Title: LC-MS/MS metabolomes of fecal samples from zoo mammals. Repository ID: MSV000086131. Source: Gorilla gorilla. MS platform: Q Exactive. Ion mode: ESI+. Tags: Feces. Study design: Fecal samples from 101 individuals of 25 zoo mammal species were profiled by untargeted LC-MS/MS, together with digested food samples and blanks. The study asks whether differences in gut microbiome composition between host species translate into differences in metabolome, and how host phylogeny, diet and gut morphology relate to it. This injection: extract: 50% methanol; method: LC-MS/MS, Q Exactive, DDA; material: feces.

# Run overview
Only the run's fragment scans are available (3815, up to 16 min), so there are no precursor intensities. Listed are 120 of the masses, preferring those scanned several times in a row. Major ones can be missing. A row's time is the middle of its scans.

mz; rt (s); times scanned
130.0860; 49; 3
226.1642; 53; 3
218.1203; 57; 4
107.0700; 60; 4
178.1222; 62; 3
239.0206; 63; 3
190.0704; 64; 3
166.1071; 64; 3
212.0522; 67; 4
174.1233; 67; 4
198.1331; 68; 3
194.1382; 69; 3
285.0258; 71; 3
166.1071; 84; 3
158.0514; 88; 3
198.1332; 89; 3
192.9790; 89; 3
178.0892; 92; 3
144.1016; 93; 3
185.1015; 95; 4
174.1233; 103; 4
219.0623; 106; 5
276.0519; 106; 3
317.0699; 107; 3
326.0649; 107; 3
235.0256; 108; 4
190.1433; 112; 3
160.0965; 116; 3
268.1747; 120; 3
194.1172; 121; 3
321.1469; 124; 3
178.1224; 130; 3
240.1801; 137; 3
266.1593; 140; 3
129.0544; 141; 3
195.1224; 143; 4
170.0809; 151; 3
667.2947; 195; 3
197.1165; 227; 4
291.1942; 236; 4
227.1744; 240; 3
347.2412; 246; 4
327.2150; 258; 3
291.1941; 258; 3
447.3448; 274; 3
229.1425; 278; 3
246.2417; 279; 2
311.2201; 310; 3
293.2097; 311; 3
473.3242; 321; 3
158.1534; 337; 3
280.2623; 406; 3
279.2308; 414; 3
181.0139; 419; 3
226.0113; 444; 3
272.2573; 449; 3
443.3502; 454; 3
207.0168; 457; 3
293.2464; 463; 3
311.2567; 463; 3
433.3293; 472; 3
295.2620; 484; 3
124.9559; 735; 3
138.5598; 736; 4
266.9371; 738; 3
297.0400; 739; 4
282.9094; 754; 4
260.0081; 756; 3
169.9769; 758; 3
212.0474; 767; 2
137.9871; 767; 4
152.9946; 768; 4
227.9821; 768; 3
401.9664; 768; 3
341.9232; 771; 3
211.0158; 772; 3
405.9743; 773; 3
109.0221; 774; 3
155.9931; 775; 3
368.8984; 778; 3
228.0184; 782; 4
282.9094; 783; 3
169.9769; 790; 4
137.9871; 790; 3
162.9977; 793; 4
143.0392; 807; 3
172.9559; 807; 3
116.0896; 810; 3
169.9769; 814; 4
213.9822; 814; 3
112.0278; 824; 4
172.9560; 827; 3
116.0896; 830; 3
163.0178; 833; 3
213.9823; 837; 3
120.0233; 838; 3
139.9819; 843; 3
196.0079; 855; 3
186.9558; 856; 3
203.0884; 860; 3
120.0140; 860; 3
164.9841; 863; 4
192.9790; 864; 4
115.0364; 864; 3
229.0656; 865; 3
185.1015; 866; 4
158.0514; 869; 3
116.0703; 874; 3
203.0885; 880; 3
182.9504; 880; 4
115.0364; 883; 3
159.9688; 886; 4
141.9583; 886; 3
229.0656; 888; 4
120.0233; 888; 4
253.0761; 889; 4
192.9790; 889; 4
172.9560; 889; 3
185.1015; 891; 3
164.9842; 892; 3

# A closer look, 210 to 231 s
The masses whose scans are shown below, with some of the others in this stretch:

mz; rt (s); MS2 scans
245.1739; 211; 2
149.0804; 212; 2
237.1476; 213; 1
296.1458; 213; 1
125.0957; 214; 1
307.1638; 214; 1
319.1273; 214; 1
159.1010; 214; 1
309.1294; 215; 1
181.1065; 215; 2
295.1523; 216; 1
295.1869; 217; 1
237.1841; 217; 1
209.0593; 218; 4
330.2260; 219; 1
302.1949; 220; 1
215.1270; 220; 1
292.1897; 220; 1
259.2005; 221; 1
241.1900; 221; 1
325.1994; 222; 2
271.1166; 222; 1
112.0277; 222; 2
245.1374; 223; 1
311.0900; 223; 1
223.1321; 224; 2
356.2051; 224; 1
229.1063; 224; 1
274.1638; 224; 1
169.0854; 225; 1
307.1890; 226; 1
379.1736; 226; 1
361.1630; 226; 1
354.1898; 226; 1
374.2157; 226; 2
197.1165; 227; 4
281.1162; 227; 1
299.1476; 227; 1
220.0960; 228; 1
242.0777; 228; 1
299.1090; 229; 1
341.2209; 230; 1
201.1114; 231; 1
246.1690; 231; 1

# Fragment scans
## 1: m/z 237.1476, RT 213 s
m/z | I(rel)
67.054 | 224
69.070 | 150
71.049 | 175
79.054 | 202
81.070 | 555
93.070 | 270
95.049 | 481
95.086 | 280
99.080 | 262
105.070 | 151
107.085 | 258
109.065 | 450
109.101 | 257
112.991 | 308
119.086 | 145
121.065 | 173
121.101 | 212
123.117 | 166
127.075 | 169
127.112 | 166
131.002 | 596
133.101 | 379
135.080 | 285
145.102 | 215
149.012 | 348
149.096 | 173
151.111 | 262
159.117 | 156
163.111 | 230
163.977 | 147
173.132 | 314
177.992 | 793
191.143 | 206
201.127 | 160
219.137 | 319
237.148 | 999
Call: Ion formula probably C14H21O3+. (p = 0.53).
Fragment ions: 67.054 C5H7+ | 69.070 C5H9+ | 71.049 C4H7O+ | 79.054 C6H7+ | 81.070 C6H9+ | 93.070 C7H9+ | 95.049 C6H7O+ | 95.086 C7H11+ | 99.080 C6H11O+ | 105.070 C8H9+ | 107.085 C8H11+ | 109.065 C7H9O+ | 109.101 C8H13+ | 119.086 C9H11+ | 121.065 C8H9O+ | 121.101 C9H13+ | 123.117 C9H15+ | 127.075 C7H11O2+ | 127.112 C8H15O+ | 133.101 C10H13+ | 135.080 C9H11O+ | 145.102 C11H13+ | 149.096 C10H13O+ | 151.111 C10H15O+ | 159.117 C12H15+ | 163.111 C11H15O+ | 173.132 C13H17+ | 191.143 C13H19O+ | 201.127 C14H17O+ | 219.137 C14H19O2+ | 237.148 C14H21O3+ (precursor)

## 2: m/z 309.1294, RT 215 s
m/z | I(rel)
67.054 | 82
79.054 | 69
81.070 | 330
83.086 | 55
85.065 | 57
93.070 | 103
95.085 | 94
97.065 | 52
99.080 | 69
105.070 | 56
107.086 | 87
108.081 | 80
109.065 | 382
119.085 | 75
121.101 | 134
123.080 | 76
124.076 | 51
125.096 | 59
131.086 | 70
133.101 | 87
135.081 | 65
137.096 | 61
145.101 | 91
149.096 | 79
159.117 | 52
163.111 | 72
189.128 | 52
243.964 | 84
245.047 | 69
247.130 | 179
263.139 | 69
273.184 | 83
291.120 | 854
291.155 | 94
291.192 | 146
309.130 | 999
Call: C14H22NaO6+; most likely C14H22O6 as [M+Na]+. No structure assigned. (p = 0.95).
Fragment ions: 67.054 C5H7+ | 79.054 C6H7+ | 81.070 C6H9+ | 83.086 C6H11+ | 85.065 C5H9O+ | 93.070 C7H9+ | 95.085 C7H11+ | 97.065 C6H9O+ | 99.080 C6H11O+ | 105.070 C8H9+ | 107.086 C8H11+ | 109.065 C7H9O+ | 119.085 C9H11+ | 121.101 C9H13+ | 123.080 C8H11O+ | 125.096 C8H13O+ | 131.086 C10H11+ | 133.101 C10H13+ | 135.081 C9H11O+ | 137.096 C9H13O+ | 145.101 C11H13+ | 149.096 C10H13O+ | 159.117 C12H15+ | 163.111 C11H15O+ | 189.128 C13H17O+ | 247.130 C13H20NaO3+ | 291.120 C14H20NaO5+ | 309.130 C14H22NaO6+ (precursor)

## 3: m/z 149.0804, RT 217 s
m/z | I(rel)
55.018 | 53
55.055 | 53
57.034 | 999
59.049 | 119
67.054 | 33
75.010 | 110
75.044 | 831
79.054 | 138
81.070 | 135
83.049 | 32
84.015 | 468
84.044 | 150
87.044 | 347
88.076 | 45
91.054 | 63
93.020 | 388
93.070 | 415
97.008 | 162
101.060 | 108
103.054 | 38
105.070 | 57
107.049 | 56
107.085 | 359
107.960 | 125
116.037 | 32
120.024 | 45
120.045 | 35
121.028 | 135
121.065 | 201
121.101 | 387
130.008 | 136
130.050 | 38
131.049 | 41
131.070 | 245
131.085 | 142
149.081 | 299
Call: Composition C6H13O4+; not identified further.

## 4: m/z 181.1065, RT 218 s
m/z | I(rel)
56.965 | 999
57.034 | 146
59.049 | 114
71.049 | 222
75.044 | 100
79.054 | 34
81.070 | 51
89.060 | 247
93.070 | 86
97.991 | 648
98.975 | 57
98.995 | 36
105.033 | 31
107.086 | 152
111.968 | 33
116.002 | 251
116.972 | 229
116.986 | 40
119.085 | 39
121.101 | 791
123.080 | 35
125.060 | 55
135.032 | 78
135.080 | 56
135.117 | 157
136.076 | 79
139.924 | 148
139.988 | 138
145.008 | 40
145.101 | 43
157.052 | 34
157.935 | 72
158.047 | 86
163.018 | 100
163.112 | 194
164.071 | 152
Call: C7H17O5+; most likely C7H16O5 as [M+H]+. No structure assigned. Some main peaks are unassigned, so the spectrum may be mixed.

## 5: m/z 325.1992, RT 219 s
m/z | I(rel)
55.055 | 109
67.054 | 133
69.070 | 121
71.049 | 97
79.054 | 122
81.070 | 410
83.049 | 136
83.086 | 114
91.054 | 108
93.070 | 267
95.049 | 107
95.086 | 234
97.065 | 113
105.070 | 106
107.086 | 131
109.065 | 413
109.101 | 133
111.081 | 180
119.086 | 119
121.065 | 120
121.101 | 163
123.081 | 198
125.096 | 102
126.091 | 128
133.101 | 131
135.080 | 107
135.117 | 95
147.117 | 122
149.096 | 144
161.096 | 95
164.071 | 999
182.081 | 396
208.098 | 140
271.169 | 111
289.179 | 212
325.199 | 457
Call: Composition C18H29O5+; not identified further. This scan alone may not settle the call. (p = 0.96).
Fragment ions: 55.055 C4H7+ | 67.054 C5H7+ | 69.070 C5H9+ | 71.049 C4H7O+ | 79.054 C6H7+ | 81.070 C6H9+ | 83.049 C5H7O+ | 83.086 C6H11+ | 91.054 C7H7+ | 93.070 C7H9+ | 95.049 C6H7O+ | 95.086 C7H11+ | 97.065 C6H9O+ | 105.070 C8H9+ | 107.086 C8H11+ | 109.065 C7H9O+ | 109.101 C8H13+ | 111.081 C7H11O+ | 119.086 C9H11+ | 121.065 C8H9O+ | 121.101 C9H13+ | 123.081 C8H11O+ | 125.096 C8H13O+ | 133.101 C10H13+ | 135.080 C9H11O+ | 135.117 C10H15+ | 147.117 C11H15+ | 149.096 C10H13O+ | 161.096 C11H13O+ | 271.169 C18H23O2+ | 289.179 C18H25O3+ | 325.199 C18H29O5+ (precursor)

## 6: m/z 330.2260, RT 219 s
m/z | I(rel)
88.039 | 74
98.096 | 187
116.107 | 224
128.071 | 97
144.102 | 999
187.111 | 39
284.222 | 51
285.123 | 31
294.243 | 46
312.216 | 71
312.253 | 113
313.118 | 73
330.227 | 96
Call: Composition C17H32NO5+; not identified further. (p = 0.97).
Fragment ions: 88.039 C3H6NO2+ | 98.096 C6H12N+ | 116.107 C6H14NO+ | 128.071 C6H10NO2+ | 144.102 C7H14NO2+ | 284.222 C16H30NO3+ | 312.216 C17H30NO4+ | 330.227 C17H32NO5+ (precursor)

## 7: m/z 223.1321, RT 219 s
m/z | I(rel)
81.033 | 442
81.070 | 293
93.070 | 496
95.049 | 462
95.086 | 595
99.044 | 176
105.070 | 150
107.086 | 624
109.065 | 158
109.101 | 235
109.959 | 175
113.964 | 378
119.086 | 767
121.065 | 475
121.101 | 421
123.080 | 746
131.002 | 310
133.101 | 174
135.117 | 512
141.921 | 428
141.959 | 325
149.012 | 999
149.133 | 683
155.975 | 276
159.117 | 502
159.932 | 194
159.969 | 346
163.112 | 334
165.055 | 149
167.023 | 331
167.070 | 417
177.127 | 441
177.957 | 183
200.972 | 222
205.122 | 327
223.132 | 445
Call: Composition C13H19O3+; not identified further. (p = 0.98).
Fragment ions: 81.033 C5H5O+ | 81.070 C6H9+ | 93.070 C7H9+ | 95.049 C6H7O+ | 95.086 C7H11+ | 99.044 C5H7O2+ | 105.070 C8H9+ | 107.086 C8H11+ | 109.065 C7H9O+ | 109.101 C8H13+ | 119.086 C9H11+ | 121.065 C8H9O+ | 121.101 C9H13+ | 123.080 C8H11O+ | 133.101 C10H13+ | 135.117 C10H15+ | 149.133 C11H17+ | 159.117 C12H15+ | 163.112 C11H15O+ | 165.055 C9H9O3+ | 167.070 C9H11O3+ | 177.127 C12H17O+ | 205.122 C13H17O2+ | 223.132 C13H19O3+ (precursor)

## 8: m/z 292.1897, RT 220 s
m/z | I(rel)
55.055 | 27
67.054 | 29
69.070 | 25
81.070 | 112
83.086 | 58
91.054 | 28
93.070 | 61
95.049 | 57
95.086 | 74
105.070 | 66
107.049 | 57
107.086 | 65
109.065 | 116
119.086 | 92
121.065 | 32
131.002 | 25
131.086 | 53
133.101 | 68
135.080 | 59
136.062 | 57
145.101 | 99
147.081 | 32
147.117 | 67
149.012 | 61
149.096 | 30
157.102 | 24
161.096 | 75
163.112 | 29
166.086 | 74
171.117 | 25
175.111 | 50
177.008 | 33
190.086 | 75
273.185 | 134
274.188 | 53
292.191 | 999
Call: C17H26NO3+; most likely C17H25NO3 as [M+H]+. No structure assigned. (p = 0.70).
Fragment ions: 55.055 C4H7+ | 67.054 C5H7+ | 69.070 C5H9+ | 81.070 C6H9+ | 83.086 C6H11+ | 91.054 C7H7+ | 93.070 C7H9+ | 95.049 C6H7O+ | 95.086 C7H11+ | 105.070 C8H9+ | 107.049 C7H7O+ | 107.086 C8H11+ | 109.065 C7H9O+ | 119.086 C9H11+ | 121.065 C8H9O+ | 131.086 C10H11+ | 133.101 C10H13+ | 135.080 C9H11O+ | 145.101 C11H13+ | 147.081 C10H11O+ | 147.117 C11H15+ | 149.096 C10H13O+ | 157.102 C12H13+ | 161.096 C11H13O+ | 163.112 C11H15O+ | 166.086 C9H12NO2+ | 171.117 C13H15+ | 175.111 C12H15O+ | 190.086 C11H12NO2+ | 292.191 C17H26NO3+ (precursor)

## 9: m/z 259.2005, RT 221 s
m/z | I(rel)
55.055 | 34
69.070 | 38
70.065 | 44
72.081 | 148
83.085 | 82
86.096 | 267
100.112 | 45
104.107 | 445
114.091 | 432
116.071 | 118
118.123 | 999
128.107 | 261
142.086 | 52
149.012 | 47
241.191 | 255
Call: C13H27N2O3+; most likely C13H26N2O3 as [M+H]+. No structure assigned. (p = 0.99).
Fragment ions: 70.065 C4H8N+ | 72.081 C4H10N+ | 83.085 C6H11+ | 86.096 C5H12N+ | 100.112 C6H14N+ | 104.107 C5H14NO+ | 114.091 C6H12NO+ | 116.071 C5H10NO2+ | 118.123 C6H16NO+ | 128.107 C7H14NO+ | 142.086 C7H12NO2+ | 241.191 C13H25N2O2+

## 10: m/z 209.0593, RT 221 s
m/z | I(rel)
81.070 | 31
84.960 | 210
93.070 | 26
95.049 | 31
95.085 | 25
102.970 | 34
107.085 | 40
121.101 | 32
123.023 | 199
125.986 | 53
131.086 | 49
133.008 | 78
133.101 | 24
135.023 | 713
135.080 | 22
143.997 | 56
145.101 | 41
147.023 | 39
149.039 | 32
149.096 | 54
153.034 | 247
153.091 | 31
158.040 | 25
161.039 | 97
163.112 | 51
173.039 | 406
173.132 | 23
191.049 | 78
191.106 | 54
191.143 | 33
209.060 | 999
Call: Losses from the precursor: H2O to 191.049, 2 H2O to 173.039. Tentative formulas, best first: C14H9O2+ 0.91.

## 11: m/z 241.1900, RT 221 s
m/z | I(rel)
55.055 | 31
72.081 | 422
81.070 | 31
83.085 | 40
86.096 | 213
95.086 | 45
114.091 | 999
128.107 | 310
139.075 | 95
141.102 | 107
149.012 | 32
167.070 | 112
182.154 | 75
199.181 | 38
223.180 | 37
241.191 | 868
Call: Elutes with scan 9, and together they fit one molecule, C13H26N2O3, as [M+H]+ there and [M+H-H2O]+ here. The ion is then C13H25N2O2+.
Fragment ions: 72.081 C4H10N+ | 86.096 C5H12N+ | 95.086 C7H11+ | 114.091 C6H12NO+ | 128.107 C7H14NO+ | 139.075 C8H11O2+ | 141.102 C7H13N2O+ | 182.154 C11H20NO+ | 241.191 C13H25N2O2+ (precursor)

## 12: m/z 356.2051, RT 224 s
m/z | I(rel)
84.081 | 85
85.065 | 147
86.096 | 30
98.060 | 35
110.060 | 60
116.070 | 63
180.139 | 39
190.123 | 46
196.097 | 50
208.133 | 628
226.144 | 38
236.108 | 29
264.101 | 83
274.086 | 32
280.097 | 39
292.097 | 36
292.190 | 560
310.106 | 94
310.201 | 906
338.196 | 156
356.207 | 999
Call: Composition C18H30NO6+; not identified further. (p = 0.99).
Fragment ions: 84.081 C5H10N+ | 85.065 C5H9O+ | 110.060 C6H8NO+ | 116.070 C5H10NO2+ | 180.139 C11H18NO+ | 190.123 C12H16NO+ | 196.097 C10H14NO3+ | 208.133 C12H18NO2+ | 226.144 C12H20NO3+ | 292.190 C17H26NO3+ | 310.201 C17H28NO4+ | 338.196 C18H28NO5+ | 356.207 C18H30NO6+ (precursor)

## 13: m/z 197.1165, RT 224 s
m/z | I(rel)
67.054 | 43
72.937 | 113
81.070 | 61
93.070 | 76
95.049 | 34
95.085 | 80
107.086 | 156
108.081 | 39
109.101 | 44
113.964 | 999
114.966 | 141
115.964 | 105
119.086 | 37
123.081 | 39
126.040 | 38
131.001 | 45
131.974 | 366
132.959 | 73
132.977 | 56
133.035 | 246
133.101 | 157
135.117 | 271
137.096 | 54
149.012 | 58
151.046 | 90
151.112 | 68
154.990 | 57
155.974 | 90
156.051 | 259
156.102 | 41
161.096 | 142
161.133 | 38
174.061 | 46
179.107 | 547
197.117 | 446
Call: Composition C11H17O3+; not identified further. Some main peaks are unassigned, so the spectrum may be mixed.

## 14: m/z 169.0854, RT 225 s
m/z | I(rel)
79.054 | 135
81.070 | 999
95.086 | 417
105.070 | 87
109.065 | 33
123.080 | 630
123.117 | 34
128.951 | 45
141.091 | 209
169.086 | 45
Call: Composition C9H13O3+; not identified further. (p = 1.00).
Fragment ions: 79.054 C6H7+ | 81.070 C6H9+ | 95.086 C7H11+ | 105.070 C8H9+ | 123.080 C8H11O+ | 141.091 C8H13O2+ | 169.086 C9H13O3+ (precursor)

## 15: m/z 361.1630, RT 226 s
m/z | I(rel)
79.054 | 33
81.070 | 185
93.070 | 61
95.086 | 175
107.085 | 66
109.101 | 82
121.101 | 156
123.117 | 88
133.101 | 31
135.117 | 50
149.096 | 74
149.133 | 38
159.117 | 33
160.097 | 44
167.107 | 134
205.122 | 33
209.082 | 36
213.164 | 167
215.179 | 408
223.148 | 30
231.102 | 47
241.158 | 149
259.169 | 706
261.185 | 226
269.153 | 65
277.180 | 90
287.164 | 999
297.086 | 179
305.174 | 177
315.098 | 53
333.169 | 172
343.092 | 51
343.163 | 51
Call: Composition C20H25O6+; not identified further. (p = 0.98).
Fragment ions: 81.070 C6H9+ | 93.070 C7H9+ | 95.086 C7H11+ | 107.085 C8H11+ | 109.101 C8H13+ | 121.101 C9H13+ | 123.117 C9H15+ | 135.117 C10H15+ | 149.096 C10H13O+ | 167.107 C10H15O2+ | 213.164 C16H21+ | 215.179 C16H23+ | 231.102 C14H15O3+ | 241.158 C17H21O+ | 259.169 C17H23O2+ | 261.185 C17H25O2+ | 269.153 C18H21O2+ | 277.180 C17H25O3+ | 287.164 C18H23O3+ | 305.174 C18H25O4+ | 333.169 C19H25O5+

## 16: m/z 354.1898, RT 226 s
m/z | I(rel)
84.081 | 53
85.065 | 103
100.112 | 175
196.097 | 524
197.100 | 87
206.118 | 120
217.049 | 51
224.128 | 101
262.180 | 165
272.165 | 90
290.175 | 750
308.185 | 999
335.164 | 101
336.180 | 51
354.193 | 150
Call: C18H28NO6+; most likely C18H27NO6 as [M+H]+. No structure assigned. (p = 0.95).
Candidates for C18H27NO6 [M+H]+, with the chance of each: CCCCCCC1=C(CC(=O)O)C(=O)N(C(C(=O)O)C(C)CC)C1=O: 0.06 | CCCC=CCCC(O)=C1C(=O)NC(CC(O)(C(=O)O)C(C)C)C1=O (in silico): 0.05 | other: 0.89
Fragment ions: 84.081 C5H10N+ | 85.065 C5H9O+ | 100.112 C6H14N+ | 196.097 C10H14NO3+ | 206.118 C12H16NO2+ | 224.128 C12H18NO3+ | 262.180 C16H24NO2+ | 272.165 C17H22NO2+ | 290.175 C17H24NO3+ | 308.185 C17H26NO4+ | 336.180 C18H26NO5+ | 354.193 C18H28NO6+ (precursor)

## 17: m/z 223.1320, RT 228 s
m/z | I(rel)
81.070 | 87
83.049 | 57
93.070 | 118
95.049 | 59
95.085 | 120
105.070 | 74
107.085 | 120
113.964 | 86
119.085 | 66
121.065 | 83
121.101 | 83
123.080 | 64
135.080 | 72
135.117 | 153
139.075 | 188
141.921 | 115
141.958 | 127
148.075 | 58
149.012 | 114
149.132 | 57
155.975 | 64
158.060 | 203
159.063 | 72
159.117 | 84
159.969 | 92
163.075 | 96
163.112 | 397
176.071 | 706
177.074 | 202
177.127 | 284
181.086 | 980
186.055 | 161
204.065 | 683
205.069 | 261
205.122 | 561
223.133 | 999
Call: Composition C13H19O3+; not identified further. (p = 0.99).
Fragment ions: 81.070 C6H9+ | 83.049 C5H7O+ | 93.070 C7H9+ | 95.049 C6H7O+ | 95.085 C7H11+ | 105.070 C8H9+ | 107.085 C8H11+ | 119.085 C9H11+ | 121.065 C8H9O+ | 121.101 C9H13+ | 123.080 C8H11O+ | 135.080 C9H11O+ | 135.117 C10H15+ | 139.075 C8H11O2+ | 149.132 C11H17+ | 159.117 C12H15+ | 163.075 C10H11O2+ | 163.112 C11H15O+ | 177.127 C12H17O+ | 181.086 C10H13O3+ | 205.122 C13H17O2+ | 223.133 C13H19O3+ (precursor)

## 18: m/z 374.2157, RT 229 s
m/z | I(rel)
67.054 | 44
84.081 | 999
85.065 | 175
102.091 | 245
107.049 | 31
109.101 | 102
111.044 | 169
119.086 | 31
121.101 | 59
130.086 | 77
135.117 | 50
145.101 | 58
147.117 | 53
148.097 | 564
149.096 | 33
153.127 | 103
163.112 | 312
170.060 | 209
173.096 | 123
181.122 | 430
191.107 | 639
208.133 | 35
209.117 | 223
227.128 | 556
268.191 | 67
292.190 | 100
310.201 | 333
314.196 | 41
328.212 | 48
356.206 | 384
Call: C18H32NO7+; most likely C18H31NO7 as [M+H]+. No structure assigned. (p = 0.96).
Fragment ions: 67.054 C5H7+ | 84.081 C5H10N+ | 85.065 C5H9O+ | 102.091 C5H12NO+ | 109.101 C8H13+ | 111.044 C6H7O2+ | 121.101 C9H13+ | 130.086 C6H12NO2+ | 135.117 C10H15+ | 145.101 C11H13+ | 147.117 C11H15+ | 148.097 C6H14NO3+ | 153.127 C10H17O+ | 163.112 C11H15O+ | 170.060 C11H8NO+ | 173.096 C12H13O+ | 181.122 C11H17O2+ | 191.107 C12H15O2+ | 209.117 C12H17O3+ | 227.128 C12H19O4+ | 268.191 C15H26NO3+ | 292.190 C17H26NO3+ | 310.201 C17H28NO4+ | 314.196 C16H28NO5+ | 328.212 C17H30NO5+ | 356.206 C18H30NO6+

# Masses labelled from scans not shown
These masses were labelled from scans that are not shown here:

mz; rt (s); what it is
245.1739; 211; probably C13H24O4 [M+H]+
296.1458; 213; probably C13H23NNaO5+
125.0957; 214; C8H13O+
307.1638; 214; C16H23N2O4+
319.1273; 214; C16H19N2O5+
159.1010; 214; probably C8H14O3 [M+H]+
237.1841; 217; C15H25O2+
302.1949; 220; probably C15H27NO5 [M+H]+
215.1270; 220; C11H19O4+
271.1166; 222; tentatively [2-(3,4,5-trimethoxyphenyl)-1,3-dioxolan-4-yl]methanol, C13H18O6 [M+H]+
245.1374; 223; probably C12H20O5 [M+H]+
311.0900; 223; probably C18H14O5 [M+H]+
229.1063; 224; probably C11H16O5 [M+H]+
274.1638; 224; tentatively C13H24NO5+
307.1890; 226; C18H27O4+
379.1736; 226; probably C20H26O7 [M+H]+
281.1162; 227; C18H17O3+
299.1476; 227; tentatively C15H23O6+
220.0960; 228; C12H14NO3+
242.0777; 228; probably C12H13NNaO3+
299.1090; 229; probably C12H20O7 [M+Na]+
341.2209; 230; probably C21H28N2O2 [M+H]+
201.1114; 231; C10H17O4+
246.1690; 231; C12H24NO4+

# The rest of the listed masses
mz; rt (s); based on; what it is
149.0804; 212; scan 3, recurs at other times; probably C6H13O4+ (perhaps background, or a peak's tail)
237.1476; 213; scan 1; tentatively C14H21O3+
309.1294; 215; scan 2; probably C14H22O6 [M+Na]+
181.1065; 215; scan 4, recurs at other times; probably C7H16O5 [M+H]+ (the spectrum may be mixed) (perhaps background, or a peak's tail)
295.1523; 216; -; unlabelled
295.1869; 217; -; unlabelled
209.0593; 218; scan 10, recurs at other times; unlabelled (perhaps background, or a peak's tail)
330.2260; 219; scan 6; C17H32NO5+
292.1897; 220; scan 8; probably C17H25NO3 [M+H]+
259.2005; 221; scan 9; probably C13H26N2O3 [M+H]+
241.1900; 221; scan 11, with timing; probably [M+H-H2O]+ of the molecule that gives 259.2005 (C13H26N2O3)
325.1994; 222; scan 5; probably C18H29O5+
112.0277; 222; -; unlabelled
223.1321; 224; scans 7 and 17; C13H19O3+
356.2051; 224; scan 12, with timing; probably [M+H-H2O]+ of the molecule that gives 374.2157 (C18H31NO7)
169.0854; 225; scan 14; C9H13O3+
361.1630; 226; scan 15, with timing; probably [M+H-H2O]+ of the molecule that gives 379.1736 (C20H26O7)
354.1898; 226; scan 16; probably C18H27NO6 [M+H]+
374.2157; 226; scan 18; probably C18H31NO7 [M+H]+
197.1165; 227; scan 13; probably C11H17O3+ (the spectrum may be mixed)

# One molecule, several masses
- At 221 s, 2 masses probably come from one molecule, C13H26N2O3: 259.2005 [M+H]+ and 241.1900 [M+H-H2O]+.
- At 226 s, 2 masses probably come from one molecule, C20H26O7: 379.1736 [M+H]+ and 361.1630 [M+H-H2O]+.
- At 226 s, 2 masses probably come from one molecule, C18H31NO7: 374.2157 [M+H]+ and 356.2051 [M+H-H2O]+.